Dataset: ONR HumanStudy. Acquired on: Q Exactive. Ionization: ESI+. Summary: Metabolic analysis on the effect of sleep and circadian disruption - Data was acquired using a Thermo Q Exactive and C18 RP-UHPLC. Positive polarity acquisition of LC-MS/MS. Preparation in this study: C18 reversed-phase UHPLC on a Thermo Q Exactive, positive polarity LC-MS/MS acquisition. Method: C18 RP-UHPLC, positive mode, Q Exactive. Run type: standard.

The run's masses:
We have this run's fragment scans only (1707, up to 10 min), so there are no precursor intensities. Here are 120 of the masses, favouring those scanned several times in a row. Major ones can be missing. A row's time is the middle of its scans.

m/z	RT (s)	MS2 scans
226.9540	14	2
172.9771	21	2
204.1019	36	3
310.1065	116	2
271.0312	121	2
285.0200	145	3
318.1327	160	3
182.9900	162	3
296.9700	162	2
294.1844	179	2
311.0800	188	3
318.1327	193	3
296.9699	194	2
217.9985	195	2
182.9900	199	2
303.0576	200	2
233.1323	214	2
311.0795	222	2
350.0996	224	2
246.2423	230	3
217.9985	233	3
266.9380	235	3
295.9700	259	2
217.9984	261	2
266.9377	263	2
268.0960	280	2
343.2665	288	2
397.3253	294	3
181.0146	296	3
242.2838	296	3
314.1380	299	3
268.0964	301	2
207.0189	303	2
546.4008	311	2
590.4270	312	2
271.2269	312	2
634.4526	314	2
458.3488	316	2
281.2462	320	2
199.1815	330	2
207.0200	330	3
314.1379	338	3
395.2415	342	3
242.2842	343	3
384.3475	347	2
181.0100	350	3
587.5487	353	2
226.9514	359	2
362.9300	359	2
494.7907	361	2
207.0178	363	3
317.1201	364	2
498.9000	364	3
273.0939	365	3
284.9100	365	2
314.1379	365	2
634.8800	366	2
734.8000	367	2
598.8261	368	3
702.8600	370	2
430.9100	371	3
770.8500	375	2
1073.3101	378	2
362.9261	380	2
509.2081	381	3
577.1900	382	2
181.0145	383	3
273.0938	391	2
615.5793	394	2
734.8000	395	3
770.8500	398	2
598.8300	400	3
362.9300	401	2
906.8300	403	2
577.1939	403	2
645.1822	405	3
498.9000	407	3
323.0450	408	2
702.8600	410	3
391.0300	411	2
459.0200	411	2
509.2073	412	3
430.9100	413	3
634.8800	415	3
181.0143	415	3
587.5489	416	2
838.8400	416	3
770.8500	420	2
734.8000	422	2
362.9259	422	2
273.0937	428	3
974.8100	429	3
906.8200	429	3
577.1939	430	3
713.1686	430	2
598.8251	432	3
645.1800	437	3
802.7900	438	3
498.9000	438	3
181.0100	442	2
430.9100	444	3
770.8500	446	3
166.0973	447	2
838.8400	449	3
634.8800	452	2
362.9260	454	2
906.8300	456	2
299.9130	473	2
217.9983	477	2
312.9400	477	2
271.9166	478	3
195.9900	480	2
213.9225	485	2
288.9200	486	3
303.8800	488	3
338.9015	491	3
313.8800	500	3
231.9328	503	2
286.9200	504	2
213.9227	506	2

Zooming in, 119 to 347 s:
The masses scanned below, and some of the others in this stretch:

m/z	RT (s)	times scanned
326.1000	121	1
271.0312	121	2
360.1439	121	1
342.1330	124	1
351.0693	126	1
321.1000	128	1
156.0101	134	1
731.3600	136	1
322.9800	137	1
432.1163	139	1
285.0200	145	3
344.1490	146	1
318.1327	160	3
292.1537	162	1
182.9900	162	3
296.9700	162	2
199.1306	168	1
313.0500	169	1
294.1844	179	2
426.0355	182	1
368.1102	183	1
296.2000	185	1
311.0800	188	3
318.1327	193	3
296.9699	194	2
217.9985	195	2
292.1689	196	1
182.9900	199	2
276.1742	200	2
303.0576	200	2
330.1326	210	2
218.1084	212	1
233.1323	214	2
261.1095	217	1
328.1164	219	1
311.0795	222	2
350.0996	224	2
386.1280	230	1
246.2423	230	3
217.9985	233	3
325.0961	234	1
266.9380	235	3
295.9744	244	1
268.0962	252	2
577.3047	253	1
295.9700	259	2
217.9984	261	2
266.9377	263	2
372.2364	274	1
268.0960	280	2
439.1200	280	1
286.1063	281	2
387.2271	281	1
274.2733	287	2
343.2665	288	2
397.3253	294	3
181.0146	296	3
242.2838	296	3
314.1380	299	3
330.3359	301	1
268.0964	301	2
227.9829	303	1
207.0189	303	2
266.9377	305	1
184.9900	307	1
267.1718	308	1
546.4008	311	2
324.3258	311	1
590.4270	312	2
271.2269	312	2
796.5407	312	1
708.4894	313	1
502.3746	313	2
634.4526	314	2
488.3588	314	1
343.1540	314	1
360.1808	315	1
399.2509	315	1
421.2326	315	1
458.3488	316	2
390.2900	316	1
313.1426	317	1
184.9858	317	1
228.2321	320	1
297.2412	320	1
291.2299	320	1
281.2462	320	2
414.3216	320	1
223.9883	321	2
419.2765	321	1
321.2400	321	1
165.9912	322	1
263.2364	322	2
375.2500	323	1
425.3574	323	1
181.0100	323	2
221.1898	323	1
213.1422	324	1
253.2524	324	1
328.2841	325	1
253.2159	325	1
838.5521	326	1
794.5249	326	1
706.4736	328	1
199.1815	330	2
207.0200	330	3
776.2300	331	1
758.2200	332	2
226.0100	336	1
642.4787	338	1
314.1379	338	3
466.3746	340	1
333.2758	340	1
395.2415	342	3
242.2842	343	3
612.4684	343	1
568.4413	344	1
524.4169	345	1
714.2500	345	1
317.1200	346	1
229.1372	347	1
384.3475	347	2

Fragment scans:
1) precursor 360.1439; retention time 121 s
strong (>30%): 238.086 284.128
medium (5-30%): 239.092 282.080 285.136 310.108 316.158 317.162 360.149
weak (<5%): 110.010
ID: C19H22NO6+; most likely C19H21NO6 as [M+H]+. No structure assigned. (p = 0.97).
Peak assignments: m/z 238.086 C15H12NO2+ | m/z 284.128 C17H18NO3+ (C2H4O3 lost) | m/z 285.136 C17H19NO3+• | m/z 310.108 C18H16NO4+

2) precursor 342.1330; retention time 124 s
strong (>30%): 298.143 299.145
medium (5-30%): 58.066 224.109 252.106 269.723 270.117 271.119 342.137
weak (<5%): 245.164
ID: The ion is C19H20NO5+. Another ion of the same compound would help confirm this. (p = 0.93).
Peak assignments: m/z 58.066 C3H8N+ | m/z 298.143 C18H20NO3+ (CO2 lost) | m/z 342.137 C19H20NO5+ (precursor)

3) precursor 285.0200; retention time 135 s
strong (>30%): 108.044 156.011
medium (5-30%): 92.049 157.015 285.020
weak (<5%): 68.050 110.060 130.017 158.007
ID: The ion is C10H10ClN4O2S+. (p = 1.00). Class: Benzene and substituted derivatives.
Peak assignments: m/z 92.049 C6H6N+ | m/z 108.044 C6H6NO+ | m/z 156.011 C6H6NO2S+ | m/z 285.020 C10H10ClN4O2S+ (precursor)

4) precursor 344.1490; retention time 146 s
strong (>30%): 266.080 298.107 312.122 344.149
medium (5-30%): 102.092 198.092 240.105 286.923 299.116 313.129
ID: C19H22NO5+; most likely C19H21NO5 as [M+H]+. No structure assigned. (p = 0.90).
Peak assignments: m/z 266.080 C16H12NO3+ | m/z 298.107 C17H16NO4+ (C2H6O lost) | m/z 299.116 C17H17NO4+• | m/z 312.122 C18H18NO4+ (CH4O lost) | m/z 313.129 C18H19NO4+• | m/z 344.149 C19H22NO5+ (precursor)

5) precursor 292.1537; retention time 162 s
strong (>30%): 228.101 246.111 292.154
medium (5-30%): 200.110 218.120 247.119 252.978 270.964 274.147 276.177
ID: C16H22NO4+; most likely C16H21NO4 as [M+H]+. No structure assigned. (p = 0.98).
Peak assignments: m/z 228.101 C14H14NO2+ | m/z 246.111 C14H16NO3+ (C2H6O lost) | m/z 247.119 C14H17NO3+• | m/z 292.154 C16H22NO4+ (precursor)

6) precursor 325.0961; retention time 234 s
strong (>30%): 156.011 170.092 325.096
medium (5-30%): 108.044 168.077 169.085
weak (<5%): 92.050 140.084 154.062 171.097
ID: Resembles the [M+H]+ spectrum of Sulfisomidine (Cc1cc(NS(=O)(=O)c2ccc(N)cc2)nc(C)n1, m/z 279.0910); the precursor differs by +CH2O2. That gives C13H16N4O4S ([M+H]+). The formula is firmer than the structure.
Peak assignments: m/z 92.050 C6H6N+ | m/z 108.044 C6H6NO+ | m/z 156.011 C6H6NO2S+ | m/z 168.077 C7H10N3O2+ | m/z 169.085 C7H11N3O2+• | m/z 170.092 C7H12N3O2+ | m/z 325.096 C13H17N4O4S+ (precursor)

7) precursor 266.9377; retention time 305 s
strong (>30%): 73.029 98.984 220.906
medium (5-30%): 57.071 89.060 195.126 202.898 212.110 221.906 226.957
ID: Likely inorganic or metal-containing ion. A better scan would help confirm this. (p = 0.78)

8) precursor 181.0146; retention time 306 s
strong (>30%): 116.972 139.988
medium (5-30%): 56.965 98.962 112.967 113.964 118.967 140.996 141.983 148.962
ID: Likely inorganic or metal-containing ion. (p = 0.80)

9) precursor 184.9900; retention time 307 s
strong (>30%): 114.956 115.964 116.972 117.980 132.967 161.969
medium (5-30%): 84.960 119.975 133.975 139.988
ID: Likely inorganic or metal-containing ion. (p = 0.80)

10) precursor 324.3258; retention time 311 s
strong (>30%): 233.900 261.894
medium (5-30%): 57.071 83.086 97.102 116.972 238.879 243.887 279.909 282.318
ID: Unknown.

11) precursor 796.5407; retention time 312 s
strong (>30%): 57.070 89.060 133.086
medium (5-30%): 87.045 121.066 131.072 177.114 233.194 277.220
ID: C40H78NO14+; most likely C40H74O14 as [M+NH4]+. No structure assigned. (p = 0.96). Class: Benzene and substituted derivatives.
Peak assignments: m/z 57.070 C4H9+ | m/z 87.045 C4H7O2+ | m/z 89.060 C4H9O2+ | m/z 133.086 C6H13O3+ | m/z 177.114 C11H15NO+•
Structure candidates for C40H74O14 [M+NH4]+, most likely first: Triton X-100.13, CC(C)(C)CC(C)(C)c1ccc(OCCOCCOCCOCCOCCOCCOCCOCCOCCOCCOCCOCCOCCO)cc1: 0.48 | CCCCCCCCc1ccc(OCCOCCOCCOCCOCCOCCOCCOCCOCCOCCOCCOCCOCCO)cc1: 0.15 | other: 0.37

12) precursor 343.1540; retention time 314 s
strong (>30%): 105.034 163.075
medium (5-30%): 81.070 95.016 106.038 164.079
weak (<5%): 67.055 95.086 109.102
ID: Tentatively Di(propylene glycol) dibenzoate, CC(COCC(C)OC(=O)c1ccccc1)OC(=O)c1ccccc1 (C20H22O5, [M+H]+). (p = 0.61).
Peak assignments: m/z 81.070 C6H9+ | m/z 95.086 C7H11+ | m/z 105.034 C7H5O+ | m/z 163.075 C10H11O2+
Structure candidates for C20H22O5 [M+H]+, most likely first: Di(propylene glycol) dibenzoate, CC(COCC(C)OC(=O)c1ccccc1)OC(=O)c1ccccc1: 0.61 | 2-(2-benzoyloxypropoxy)propyl benzoate, CC(COC(=O)c1ccccc1)OCC(C)OC(=O)c1ccccc1: 0.11 | 3-(3-benzoyloxypropoxy)propyl benzoate, O=C(OCCCOCCCOC(=O)c1ccccc1)c1ccccc1: 0.10 | 2-(1-benzoyloxypropan-2-yloxy)propyl benzoate, CC(COC(=O)c1ccccc1)OC(C)COC(=O)c1ccccc1: 0.09 | other: 0.09

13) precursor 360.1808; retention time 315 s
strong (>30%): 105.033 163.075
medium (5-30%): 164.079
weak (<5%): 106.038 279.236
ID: Appears at about the same time as scan 12, and the two masses fit one molecule, C20H22O5, as [M+H]+ there and [M+NH4]+ here. Tentatively Di(propylene glycol) dibenzoate, CC(COCC(C)OC(=O)c1ccccc1)OC(=O)c1ccccc1 (C20H22O5, [M+NH4]+). (p = 0.63). Class: Benzene and substituted derivatives.
Peak assignments: m/z 105.033 C7H5O+ | m/z 163.075 C10H11O2+
Structure candidates for C20H22O5 [M+NH4]+, most likely first: Di(propylene glycol) dibenzoate, CC(COCC(C)OC(=O)c1ccccc1)OC(=O)c1ccccc1: 0.63 | 2-(2-benzoyloxypropoxy)propyl benzoate, CC(COC(=O)c1ccccc1)OCC(C)OC(=O)c1ccccc1: 0.14 | 2-(1-benzoyloxypropan-2-yloxy)propyl benzoate, CC(COC(=O)c1ccccc1)OC(C)COC(=O)c1ccccc1: 0.06 | 3-(3-benzoyloxypropoxy)propyl benzoate, O=C(OCCCOCCCOC(=O)c1ccccc1)c1ccccc1: 0.04 | other: 0.13

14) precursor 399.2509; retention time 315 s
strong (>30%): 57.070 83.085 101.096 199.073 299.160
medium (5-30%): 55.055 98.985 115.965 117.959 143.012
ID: Best structure, with high confidence: Tri(butoxyethyl)phosphate, CCCCOCCOP(=O)(OCCOCCCC)OCCOCCCC (C18H39O7P, [M+H]+). (p = 0.94).
Peak assignments: m/z 55.055 C4H7+ | m/z 57.070 C4H9+ (*CCCC) | m/z 83.085 C6H11+ | m/z 98.985 H4O4P+ | m/z 101.096 C6H13O+ (*CCOCCCC) | m/z 115.965 C3HO3P+• | m/z 199.073 C6H16O5P+ | m/z 299.160 C12H28O6P+ (*OP(=O)(OCCOCCCC)OCCOCCCC)
Structure candidates for C18H39O7P [M+H]+, most likely first: Tri(butoxyethyl)phosphate, CCCCOCCOP(=O)(OCCOCCCC)OCCOCCCC: 0.94 | other: 0.06

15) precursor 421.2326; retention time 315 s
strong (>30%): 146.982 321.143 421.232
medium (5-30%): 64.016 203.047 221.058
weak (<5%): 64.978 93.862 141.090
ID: Appears at about the same time as scan 14, and together they fit one molecule, C18H39O7P, as [M+H]+ there and [M+Na]+ here. The ion is then C18H39NaO7P+.
Peak assignments: m/z 141.090 C8H13O2+ | m/z 146.982 C2H5NaO4P+ | m/z 321.143 C12H27NaO6P+ | m/z 421.232 C18H39NaO7P+ (precursor)
Structure candidates for C18H39O7P [M+Na]+, most likely first: Tri(butoxyethyl)phosphate, CCCCOCCOP(=O)(OCCOCCCC)OCCOCCCC: 0.17 | other: 0.83

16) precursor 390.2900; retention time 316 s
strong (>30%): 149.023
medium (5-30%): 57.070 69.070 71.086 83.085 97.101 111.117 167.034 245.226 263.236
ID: Unassigned.

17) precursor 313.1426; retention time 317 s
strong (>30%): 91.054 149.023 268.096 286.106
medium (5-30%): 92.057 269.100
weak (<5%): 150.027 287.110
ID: Likely Benzyl butyl phthalate, CCCCOC(=O)c1ccccc1C(=O)OCc1ccccc1 or a close isomer (C19H20O4, [M+H]+). (p = 0.72).
Peak assignments: m/z 91.054 C7H7+ | m/z 149.023 C8H5O3+

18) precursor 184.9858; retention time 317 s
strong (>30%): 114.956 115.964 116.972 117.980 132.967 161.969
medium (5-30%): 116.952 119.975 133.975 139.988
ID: Likely inorganic or metal-containing ion. (p = 0.80)

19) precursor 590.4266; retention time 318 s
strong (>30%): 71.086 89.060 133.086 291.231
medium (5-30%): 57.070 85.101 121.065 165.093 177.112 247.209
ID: Tentatively CCCCCCCCCc1ccc(OCCOCCOCCOCCOCCOCCOCCOCCO)cc1 or a related isomer (C31H56O9, [M+NH4]+). (p = 0.53). Class: Phenol ethers.
Peak assignments: m/z 57.070 C4H9+ | m/z 71.086 C5H11+ | m/z 85.101 C6H13+ | m/z 121.065 C8H9O+ | m/z 291.231 C19H31O2+
Structure candidates for C31H56O9 [M+NH4]+, most likely first: CCCCCCCCCc1ccc(OCCOCCOCCOCCOCCOCCOCCOCCO)cc1: 0.42 | CCCCCCC(C)(C)c1ccc(OCCOCCOCCOCCOCCOCCOCCOCCO)cc1: 0.07 | CCC(C)CCC(CC)c1ccc(OCCOCCOCCOCCOCCOCCOCCOCCO)cc1: 0.03 | other: 0.48

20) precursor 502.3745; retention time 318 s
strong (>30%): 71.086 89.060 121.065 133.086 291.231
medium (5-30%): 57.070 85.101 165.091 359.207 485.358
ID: C27H52NO7+; most likely C27H48O7 as [M+NH4]+. No structure assigned. (p = 0.95). Class: Benzene and substituted derivatives.
Peak assignments: m/z 57.070 C4H9+ | m/z 71.086 C5H11+ | m/z 85.101 C6H13+ | m/z 121.065 C8H9O+ | m/z 165.091 C10H13O2+ | m/z 359.207 C18H31O7+
Structure candidates for C27H48O7 [M+NH4]+, most likely first: CCCCCCC(C)(C)c1ccc(OCCOCCOCCOCCOCCOCCO)cc1: 0.21 | CCCCCCCCCc1ccc(OCCOCCOCCOCCOCCOCCO)cc1: 0.14 | other: 0.65

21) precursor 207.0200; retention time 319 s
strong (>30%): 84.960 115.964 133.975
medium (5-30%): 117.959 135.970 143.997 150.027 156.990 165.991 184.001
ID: Likely inorganic or metal-containing ion. (p = 0.80)

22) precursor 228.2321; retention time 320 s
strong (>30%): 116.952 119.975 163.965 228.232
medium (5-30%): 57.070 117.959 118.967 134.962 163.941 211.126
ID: The ion is C14H30NO+. A better scan would help confirm this. Much of the strong signal is not assigned to this ion.

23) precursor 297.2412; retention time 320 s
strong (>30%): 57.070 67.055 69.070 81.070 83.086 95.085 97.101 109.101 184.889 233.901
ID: The ion is C18H33O3+. A better scan would help confirm this. (p = 0.98).
Peak assignments: m/z 57.070 C4H9+ | m/z 67.055 C5H7+ | m/z 69.070 C5H9+ | m/z 81.070 C6H9+ | m/z 83.086 C6H11+ | m/z 95.085 C7H11+ | m/z 97.101 C7H13+ | m/z 109.101 C8H13+

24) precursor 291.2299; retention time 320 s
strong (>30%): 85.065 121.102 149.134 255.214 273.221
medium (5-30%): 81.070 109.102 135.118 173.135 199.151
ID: Losses from the precursor: H2O to 273.221.

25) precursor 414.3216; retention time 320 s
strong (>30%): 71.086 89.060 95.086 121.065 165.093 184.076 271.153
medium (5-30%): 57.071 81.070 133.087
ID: Tentative formulas, best first: C23H44NO5+ 0.37.

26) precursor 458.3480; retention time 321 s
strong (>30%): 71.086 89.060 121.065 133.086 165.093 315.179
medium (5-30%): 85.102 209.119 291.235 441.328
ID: C25H48NO6+; most likely C25H44O6 as [M+NH4]+. No structure assigned. (p = 0.96).
Peak assignments: m/z 71.086 C5H11+ | m/z 85.102 C6H13+ | m/z 121.065 C8H9O+ | m/z 209.119 C15H15N+• | m/z 315.179 C16H27O6+
Structure candidates for C25H44O6 [M+NH4]+, most likely first: CCCCCCC(C)(C)c1ccc(OCCOCCOCCOCCOCCO)cc1: 0.28 | CCCCCCCCCc1ccc(OCCOCCOCCOCCOCCO)cc1: 0.14 | other: 0.58

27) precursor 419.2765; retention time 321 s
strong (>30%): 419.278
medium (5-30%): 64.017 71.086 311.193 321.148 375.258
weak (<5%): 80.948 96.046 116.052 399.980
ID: Best ion formula, uncertain: C23H40NaO5+. Another ion of the same compound would help confirm this.

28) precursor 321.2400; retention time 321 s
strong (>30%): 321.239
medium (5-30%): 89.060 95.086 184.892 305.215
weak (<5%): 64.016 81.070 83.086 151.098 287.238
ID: No annotation.

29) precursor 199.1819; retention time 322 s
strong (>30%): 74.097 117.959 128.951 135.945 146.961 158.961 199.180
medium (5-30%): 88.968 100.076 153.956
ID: Unassigned.

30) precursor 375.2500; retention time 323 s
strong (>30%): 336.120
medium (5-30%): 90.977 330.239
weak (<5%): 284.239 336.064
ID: Best ion formula, uncertain: C21H36NaO4+. Another ion of the same compound would help confirm this. Much of the strong signal is not assigned to this ion.

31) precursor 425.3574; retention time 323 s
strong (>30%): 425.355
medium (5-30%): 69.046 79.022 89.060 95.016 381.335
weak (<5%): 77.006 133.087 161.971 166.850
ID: No annotation.

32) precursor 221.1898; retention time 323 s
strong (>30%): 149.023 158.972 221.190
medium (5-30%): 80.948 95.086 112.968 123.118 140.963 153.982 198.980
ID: C15H25O+; most likely C15H24O as [M+H]+. No structure assigned. Much of the strong signal is not assigned to this ion.

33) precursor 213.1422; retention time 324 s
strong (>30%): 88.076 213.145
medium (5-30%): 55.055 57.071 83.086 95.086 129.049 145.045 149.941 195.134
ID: No confident match or formula.

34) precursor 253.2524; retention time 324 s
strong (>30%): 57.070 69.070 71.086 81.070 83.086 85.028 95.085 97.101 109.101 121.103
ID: The ion is C17H33O+. (p = 1.00).
Peak assignments: m/z 57.070 C4H9+ | m/z 69.070 C5H9+ | m/z 71.086 C5H11+ | m/z 81.070 C6H9+ | m/z 83.086 C6H11+ | m/z 95.085 C7H11+ | m/z 97.101 C7H13+ | m/z 109.101 C8H13+

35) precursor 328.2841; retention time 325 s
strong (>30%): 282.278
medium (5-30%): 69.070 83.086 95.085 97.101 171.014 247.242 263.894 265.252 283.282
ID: C19H38NO3+; most likely C19H37NO3 as [M+H]+. No structure assigned. (p = 0.85).
Peak assignments: m/z 69.070 C5H9+ | m/z 83.086 C6H11+ | m/z 95.085 C7H11+ | m/z 97.101 C7H13+ | m/z 247.242 C18H31+ | m/z 265.252 C18H33O+ (CH5NO2 lost) | m/z 282.278 C18H36NO+ (CH2O2 lost)

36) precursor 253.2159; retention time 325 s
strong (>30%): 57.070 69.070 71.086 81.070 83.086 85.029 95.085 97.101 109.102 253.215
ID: The ion is C16H29O2+. (p = 1.00). Class: Fatty Acyls.
Peak assignments: m/z 57.070 C4H9+ | m/z 69.070 C5H9+ | m/z 71.086 C5H11+ | m/z 81.070 C6H9+ | m/z 83.086 C6H11+ | m/z 85.029 C4H5O2+ | m/z 95.085 C7H11+ | m/z 97.101 C7H13+ | m/z 253.215 C16H29O2+ (precursor)

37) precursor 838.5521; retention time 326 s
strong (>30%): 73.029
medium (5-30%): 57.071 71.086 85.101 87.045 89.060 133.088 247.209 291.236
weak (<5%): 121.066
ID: C42H80NO15+; most likely C42H76O15 as [M+NH4]+. No structure assigned. (p = 0.85).
Peak assignments: m/z 57.071 C4H9+ | m/z 71.086 C5H11+ | m/z 73.029 C3H5O2+ | m/z 85.101 C6H13+ | m/z 87.045 C4H7O2+ | m/z 89.060 C4H9O2+
Structure candidates for C42H76O15 [M+NH4]+, most likely first: CCCCCCCCCc1ccc(OCCOCCOCCOCCOCCOCCOCCOCCOCCOCCOCCOCCOCCC(=O)O)cc1: 0.20 | CCCCCCCCCc1ccc(OCCOCCOCCOCCOCCOCCOCCOCCOCCOCCOCCOCCOCCOC=O)cc1 (in silico): 0.13 | CCCCCCCCCc1ccc(OCCOCCOCCOCCOCCOCCOCCOCCOCCOCCOCCOCCOCC(=O)OC)cc1: 0.05 | other: 0.62

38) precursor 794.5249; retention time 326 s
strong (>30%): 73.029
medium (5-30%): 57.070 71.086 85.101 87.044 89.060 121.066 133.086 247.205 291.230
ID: C40H76NO14+; most likely C40H72O14 as [M+NH4]+. No structure assigned. (p = 0.80).
Peak assignments: m/z 57.070 C4H9+ | m/z 71.086 C5H11+ | m/z 73.029 C3H5O2+ | m/z 85.101 C6H13+ | m/z 87.044 C4H7O2+ | m/z 89.060 C4H9O2+ | m/z 133.086 C6H13O3+ | m/z 247.205 C17H27O+ | m/z 291.230 C19H31O2+
Structure candidates for C40H72O14 [M+NH4]+, most likely first: CCCCCCCCCc1ccc(OCCOCCOCCOCCOCCOCCOCCOCCOCCOCCOCCOCC(=O)OC)cc1: 0.12 | CCCCCCCCCc1ccc(OCCOCCOCCOCCOCCOCCOCCOCCOCCOCCOCCOCCC(=O)O)cc1: 0.10 | CCCCCCCCCc1ccc(OCCOCCOCCOCCOCCOCCOCCOCCOCCOCCOCCOCCOC=O)cc1 (in silico): 0.06 | other: 0.72

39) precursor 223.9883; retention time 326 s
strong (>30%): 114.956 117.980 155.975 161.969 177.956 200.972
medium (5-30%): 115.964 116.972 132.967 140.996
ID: Likely inorganic or metal-containing ion. (p = 0.80)

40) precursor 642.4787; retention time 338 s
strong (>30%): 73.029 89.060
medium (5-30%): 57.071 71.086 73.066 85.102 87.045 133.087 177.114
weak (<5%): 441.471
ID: C32H68NO11+; most likely C32H64O11 as [M+NH4]+. No structure assigned. (p = 0.96).
Peak assignments: m/z 57.071 C4H9+ | m/z 71.086 C5H11+ | m/z 73.029 C3H5O2+ | m/z 73.066 C4H9O+ | m/z 85.102 C6H13+ | m/z 87.045 C4H7O2+ | m/z 89.060 C4H9O2+
Structure candidates for C32H64O11 [M+NH4]+, most likely first: CCCCCCCCCCCCCOCCOCCOCCOCCOCCOCCOCCOCCOCCOC=O (in silico): 0.15 | CCCCCCCCCCCCCOCCOCCOCCOCCOCCOCCOCCOCCOCCC(=O)O: 0.05 | other: 0.80

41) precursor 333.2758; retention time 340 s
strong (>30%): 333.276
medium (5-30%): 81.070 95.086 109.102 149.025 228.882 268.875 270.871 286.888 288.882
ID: Best ion formula, uncertain: C20H38NaO2+.

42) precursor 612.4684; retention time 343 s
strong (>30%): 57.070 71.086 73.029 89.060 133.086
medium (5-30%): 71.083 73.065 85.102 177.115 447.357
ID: C31H66NO10+; most likely C31H62O10 as [M+NH4]+. No structure assigned. (p = 0.95).
Peak assignments: m/z 57.070 C4H9+ | m/z 71.086 C5H11+ | m/z 73.029 C3H5O2+ | m/z 73.065 C4H9O+ | m/z 85.102 C6H13+ | m/z 89.060 C4H9O2+ | m/z 133.086 C6H13O3+

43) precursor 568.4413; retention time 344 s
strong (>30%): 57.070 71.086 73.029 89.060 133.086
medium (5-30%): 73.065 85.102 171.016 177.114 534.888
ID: C29H62NO9+; most likely C29H58O9 as [M+NH4]+. No structure assigned. (p = 0.96).
Peak assignments: m/z 57.070 C4H9+ | m/z 71.086 C5H11+ | m/z 73.029 C3H5O2+ | m/z 73.065 C4H9O+ | m/z 85.102 C6H13+ | m/z 89.060 C4H9O2+ | m/z 133.086 C6H13O3+

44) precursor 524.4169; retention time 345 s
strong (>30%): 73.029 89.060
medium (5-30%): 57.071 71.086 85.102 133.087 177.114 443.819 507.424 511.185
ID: C27H58NO8+; most likely C27H54O8 as [M+NH4]+. No structure assigned. (p = 0.93).
Peak assignments: m/z 57.071 C4H9+ | m/z 71.086 C5H11+ | m/z 73.029 C3H5O2+ | m/z 85.102 C6H13+
Structure candidates for C27H54O8 [M+NH4]+, most likely first: CCCCCCCCCCCCCCOCCOCCOCCOCCOCCOCCOC=O (in silico): 0.14 | other: 0.86

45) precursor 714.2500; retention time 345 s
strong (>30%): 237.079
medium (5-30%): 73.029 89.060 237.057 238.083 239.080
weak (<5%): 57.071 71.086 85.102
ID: Unassigned.

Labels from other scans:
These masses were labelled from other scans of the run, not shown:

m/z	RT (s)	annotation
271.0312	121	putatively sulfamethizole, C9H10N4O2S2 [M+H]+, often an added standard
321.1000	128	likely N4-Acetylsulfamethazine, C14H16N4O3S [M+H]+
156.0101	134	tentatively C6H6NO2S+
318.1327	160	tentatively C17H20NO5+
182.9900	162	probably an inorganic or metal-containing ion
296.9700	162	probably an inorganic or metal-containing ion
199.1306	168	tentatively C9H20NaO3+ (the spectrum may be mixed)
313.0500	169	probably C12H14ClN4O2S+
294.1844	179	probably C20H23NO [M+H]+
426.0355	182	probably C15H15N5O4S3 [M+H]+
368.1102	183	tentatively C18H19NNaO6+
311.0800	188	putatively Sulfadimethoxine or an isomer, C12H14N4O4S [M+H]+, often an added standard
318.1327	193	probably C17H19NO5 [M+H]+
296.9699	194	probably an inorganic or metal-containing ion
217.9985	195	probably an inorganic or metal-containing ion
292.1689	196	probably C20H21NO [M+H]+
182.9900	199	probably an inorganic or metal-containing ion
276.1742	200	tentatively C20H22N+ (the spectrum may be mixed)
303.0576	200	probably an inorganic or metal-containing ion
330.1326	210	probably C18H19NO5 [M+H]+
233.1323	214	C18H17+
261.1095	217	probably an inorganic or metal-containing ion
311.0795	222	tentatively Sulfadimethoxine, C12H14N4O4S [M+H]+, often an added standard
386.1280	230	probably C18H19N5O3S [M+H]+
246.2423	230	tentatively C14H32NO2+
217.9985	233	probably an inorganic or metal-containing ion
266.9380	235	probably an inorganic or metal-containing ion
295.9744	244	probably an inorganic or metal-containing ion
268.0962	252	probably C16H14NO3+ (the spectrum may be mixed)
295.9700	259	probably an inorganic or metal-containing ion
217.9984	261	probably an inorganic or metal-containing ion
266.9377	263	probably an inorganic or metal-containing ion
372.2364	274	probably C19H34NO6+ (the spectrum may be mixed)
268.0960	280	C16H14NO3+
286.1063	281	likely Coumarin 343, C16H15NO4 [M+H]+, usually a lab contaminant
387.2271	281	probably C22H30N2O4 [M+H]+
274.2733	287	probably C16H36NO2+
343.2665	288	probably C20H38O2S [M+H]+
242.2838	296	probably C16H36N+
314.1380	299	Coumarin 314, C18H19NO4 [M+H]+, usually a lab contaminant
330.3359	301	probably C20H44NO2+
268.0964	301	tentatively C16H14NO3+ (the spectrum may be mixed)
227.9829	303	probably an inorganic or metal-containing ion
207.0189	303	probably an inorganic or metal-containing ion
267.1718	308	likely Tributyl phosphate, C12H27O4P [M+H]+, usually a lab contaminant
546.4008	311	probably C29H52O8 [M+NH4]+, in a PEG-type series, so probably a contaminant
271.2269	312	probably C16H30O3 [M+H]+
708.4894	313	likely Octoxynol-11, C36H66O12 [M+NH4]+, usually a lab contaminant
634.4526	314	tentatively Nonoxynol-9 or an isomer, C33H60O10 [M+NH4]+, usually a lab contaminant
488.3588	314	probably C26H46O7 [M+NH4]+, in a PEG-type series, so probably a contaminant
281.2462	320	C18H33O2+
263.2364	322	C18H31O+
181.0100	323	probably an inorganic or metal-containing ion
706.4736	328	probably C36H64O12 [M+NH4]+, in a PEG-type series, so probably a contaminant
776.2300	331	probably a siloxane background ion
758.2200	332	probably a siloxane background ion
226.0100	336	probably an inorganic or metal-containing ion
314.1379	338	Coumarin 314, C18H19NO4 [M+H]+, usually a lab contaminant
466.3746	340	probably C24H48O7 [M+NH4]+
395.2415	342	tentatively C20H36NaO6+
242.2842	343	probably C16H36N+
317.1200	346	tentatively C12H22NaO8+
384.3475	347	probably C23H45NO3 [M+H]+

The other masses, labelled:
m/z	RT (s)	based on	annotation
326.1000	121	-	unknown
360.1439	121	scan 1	probably C19H21NO6 [M+H]+
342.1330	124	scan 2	probably C19H20NO5+
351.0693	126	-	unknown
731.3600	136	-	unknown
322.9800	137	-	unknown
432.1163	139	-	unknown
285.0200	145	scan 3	C10H10ClN4O2S+
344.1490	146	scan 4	probably C19H21NO5 [M+H]+
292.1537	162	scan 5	probably C16H21NO4 [M+H]+
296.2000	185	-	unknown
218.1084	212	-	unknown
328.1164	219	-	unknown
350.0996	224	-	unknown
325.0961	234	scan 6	probably C13H16N4O4S [M+H]+
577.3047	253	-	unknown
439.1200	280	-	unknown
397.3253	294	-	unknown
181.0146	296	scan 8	probably an inorganic or metal-containing ion
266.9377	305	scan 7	probably an inorganic or metal-containing ion
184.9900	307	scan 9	probably an inorganic or metal-containing ion
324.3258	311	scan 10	unknown
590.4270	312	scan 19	tentatively CCCCCCCCCc1ccc(OCCOCCOCCOCCOCCOCCOCCOCCO)cc1 or an isomer, C31H56O9 [M+NH4]+, usually a lab contaminant
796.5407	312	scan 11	probably C40H74O14 [M+NH4]+, in a PEG-type series, so probably a contaminant
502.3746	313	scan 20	probably C27H48O7 [M+NH4]+, in a PEG-type series, so probably a contaminant
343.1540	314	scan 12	tentatively Di(propylene glycol) dibenzoate, C20H22O5 [M+H]+, usually a lab contaminant
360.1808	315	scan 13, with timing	probably [M+NH4]+ of the molecule that gives 343.1540 (tentatively Di(propylene glycol) dibenzoate), usually a lab contaminant
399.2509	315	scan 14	Tri(butoxyethyl)phosphate, C18H39O7P [M+H]+, usually a lab contaminant
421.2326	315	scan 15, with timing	probably [M+Na]+ of the molecule that gives 399.2509 (Tri(butoxyethyl)phosphate), usually a lab contaminant
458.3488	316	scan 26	probably C25H44O6 [M+NH4]+, in a PEG-type series, so probably a contaminant
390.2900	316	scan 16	unknown
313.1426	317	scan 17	likely Benzyl butyl phthalate or an isomer, C19H20O4 [M+H]+, usually a lab contaminant
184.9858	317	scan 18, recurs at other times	probably an inorganic or metal-containing ion (perhaps background, or a peak's tail)
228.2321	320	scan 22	probably C14H30NO+ (the spectrum may be mixed)
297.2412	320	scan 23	probably C18H33O3+
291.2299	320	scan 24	unknown
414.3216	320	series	likely a PEG-type polymer or detergent, one of a series with steps of C2H4O
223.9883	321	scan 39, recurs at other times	probably an inorganic or metal-containing ion (perhaps background, or a peak's tail)
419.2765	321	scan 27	tentatively C23H40NaO5+
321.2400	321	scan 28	unknown
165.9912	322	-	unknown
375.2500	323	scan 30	tentatively C21H36NaO4+ (the spectrum may be mixed)
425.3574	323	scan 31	unknown
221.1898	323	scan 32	probably C15H24O [M+H]+ (the spectrum may be mixed)
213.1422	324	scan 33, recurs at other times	unknown (perhaps background, or a peak's tail)
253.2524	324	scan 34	C17H33O+
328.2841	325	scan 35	probably C19H37NO3 [M+H]+
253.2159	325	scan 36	C16H29O2+
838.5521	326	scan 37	probably C42H76O15 [M+NH4]+, in a PEG-type series, so probably a contaminant
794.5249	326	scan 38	probably C40H72O14 [M+NH4]+, in a PEG-type series, so probably a contaminant
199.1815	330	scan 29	unknown
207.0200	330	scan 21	probably an inorganic or metal-containing ion
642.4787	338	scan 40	probably C32H64O11 [M+NH4]+
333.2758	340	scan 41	tentatively C20H38NaO2+
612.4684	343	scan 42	probably C31H62O10 [M+NH4]+, in a PEG-type series, so probably a contaminant
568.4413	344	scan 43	probably C29H58O9 [M+NH4]+, in a PEG-type series, so probably a contaminant
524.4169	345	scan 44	probably C27H54O8 [M+NH4]+, in a PEG-type series, so probably a contaminant
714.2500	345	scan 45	unknown
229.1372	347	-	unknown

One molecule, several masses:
- At 314 s, 2 masses probably come from one molecule, tentatively Di(propylene glycol) dibenzoate (C20H22O5), usually a lab contaminant: 343.1540 [M+H]+ and 360.1808 [M+NH4]+.
- At 315 s, 2 masses probably come from one molecule, Tri(butoxyethyl)phosphate (C18H39O7P), usually a lab contaminant: 399.2509 [M+H]+ and 421.2326 [M+Na]+.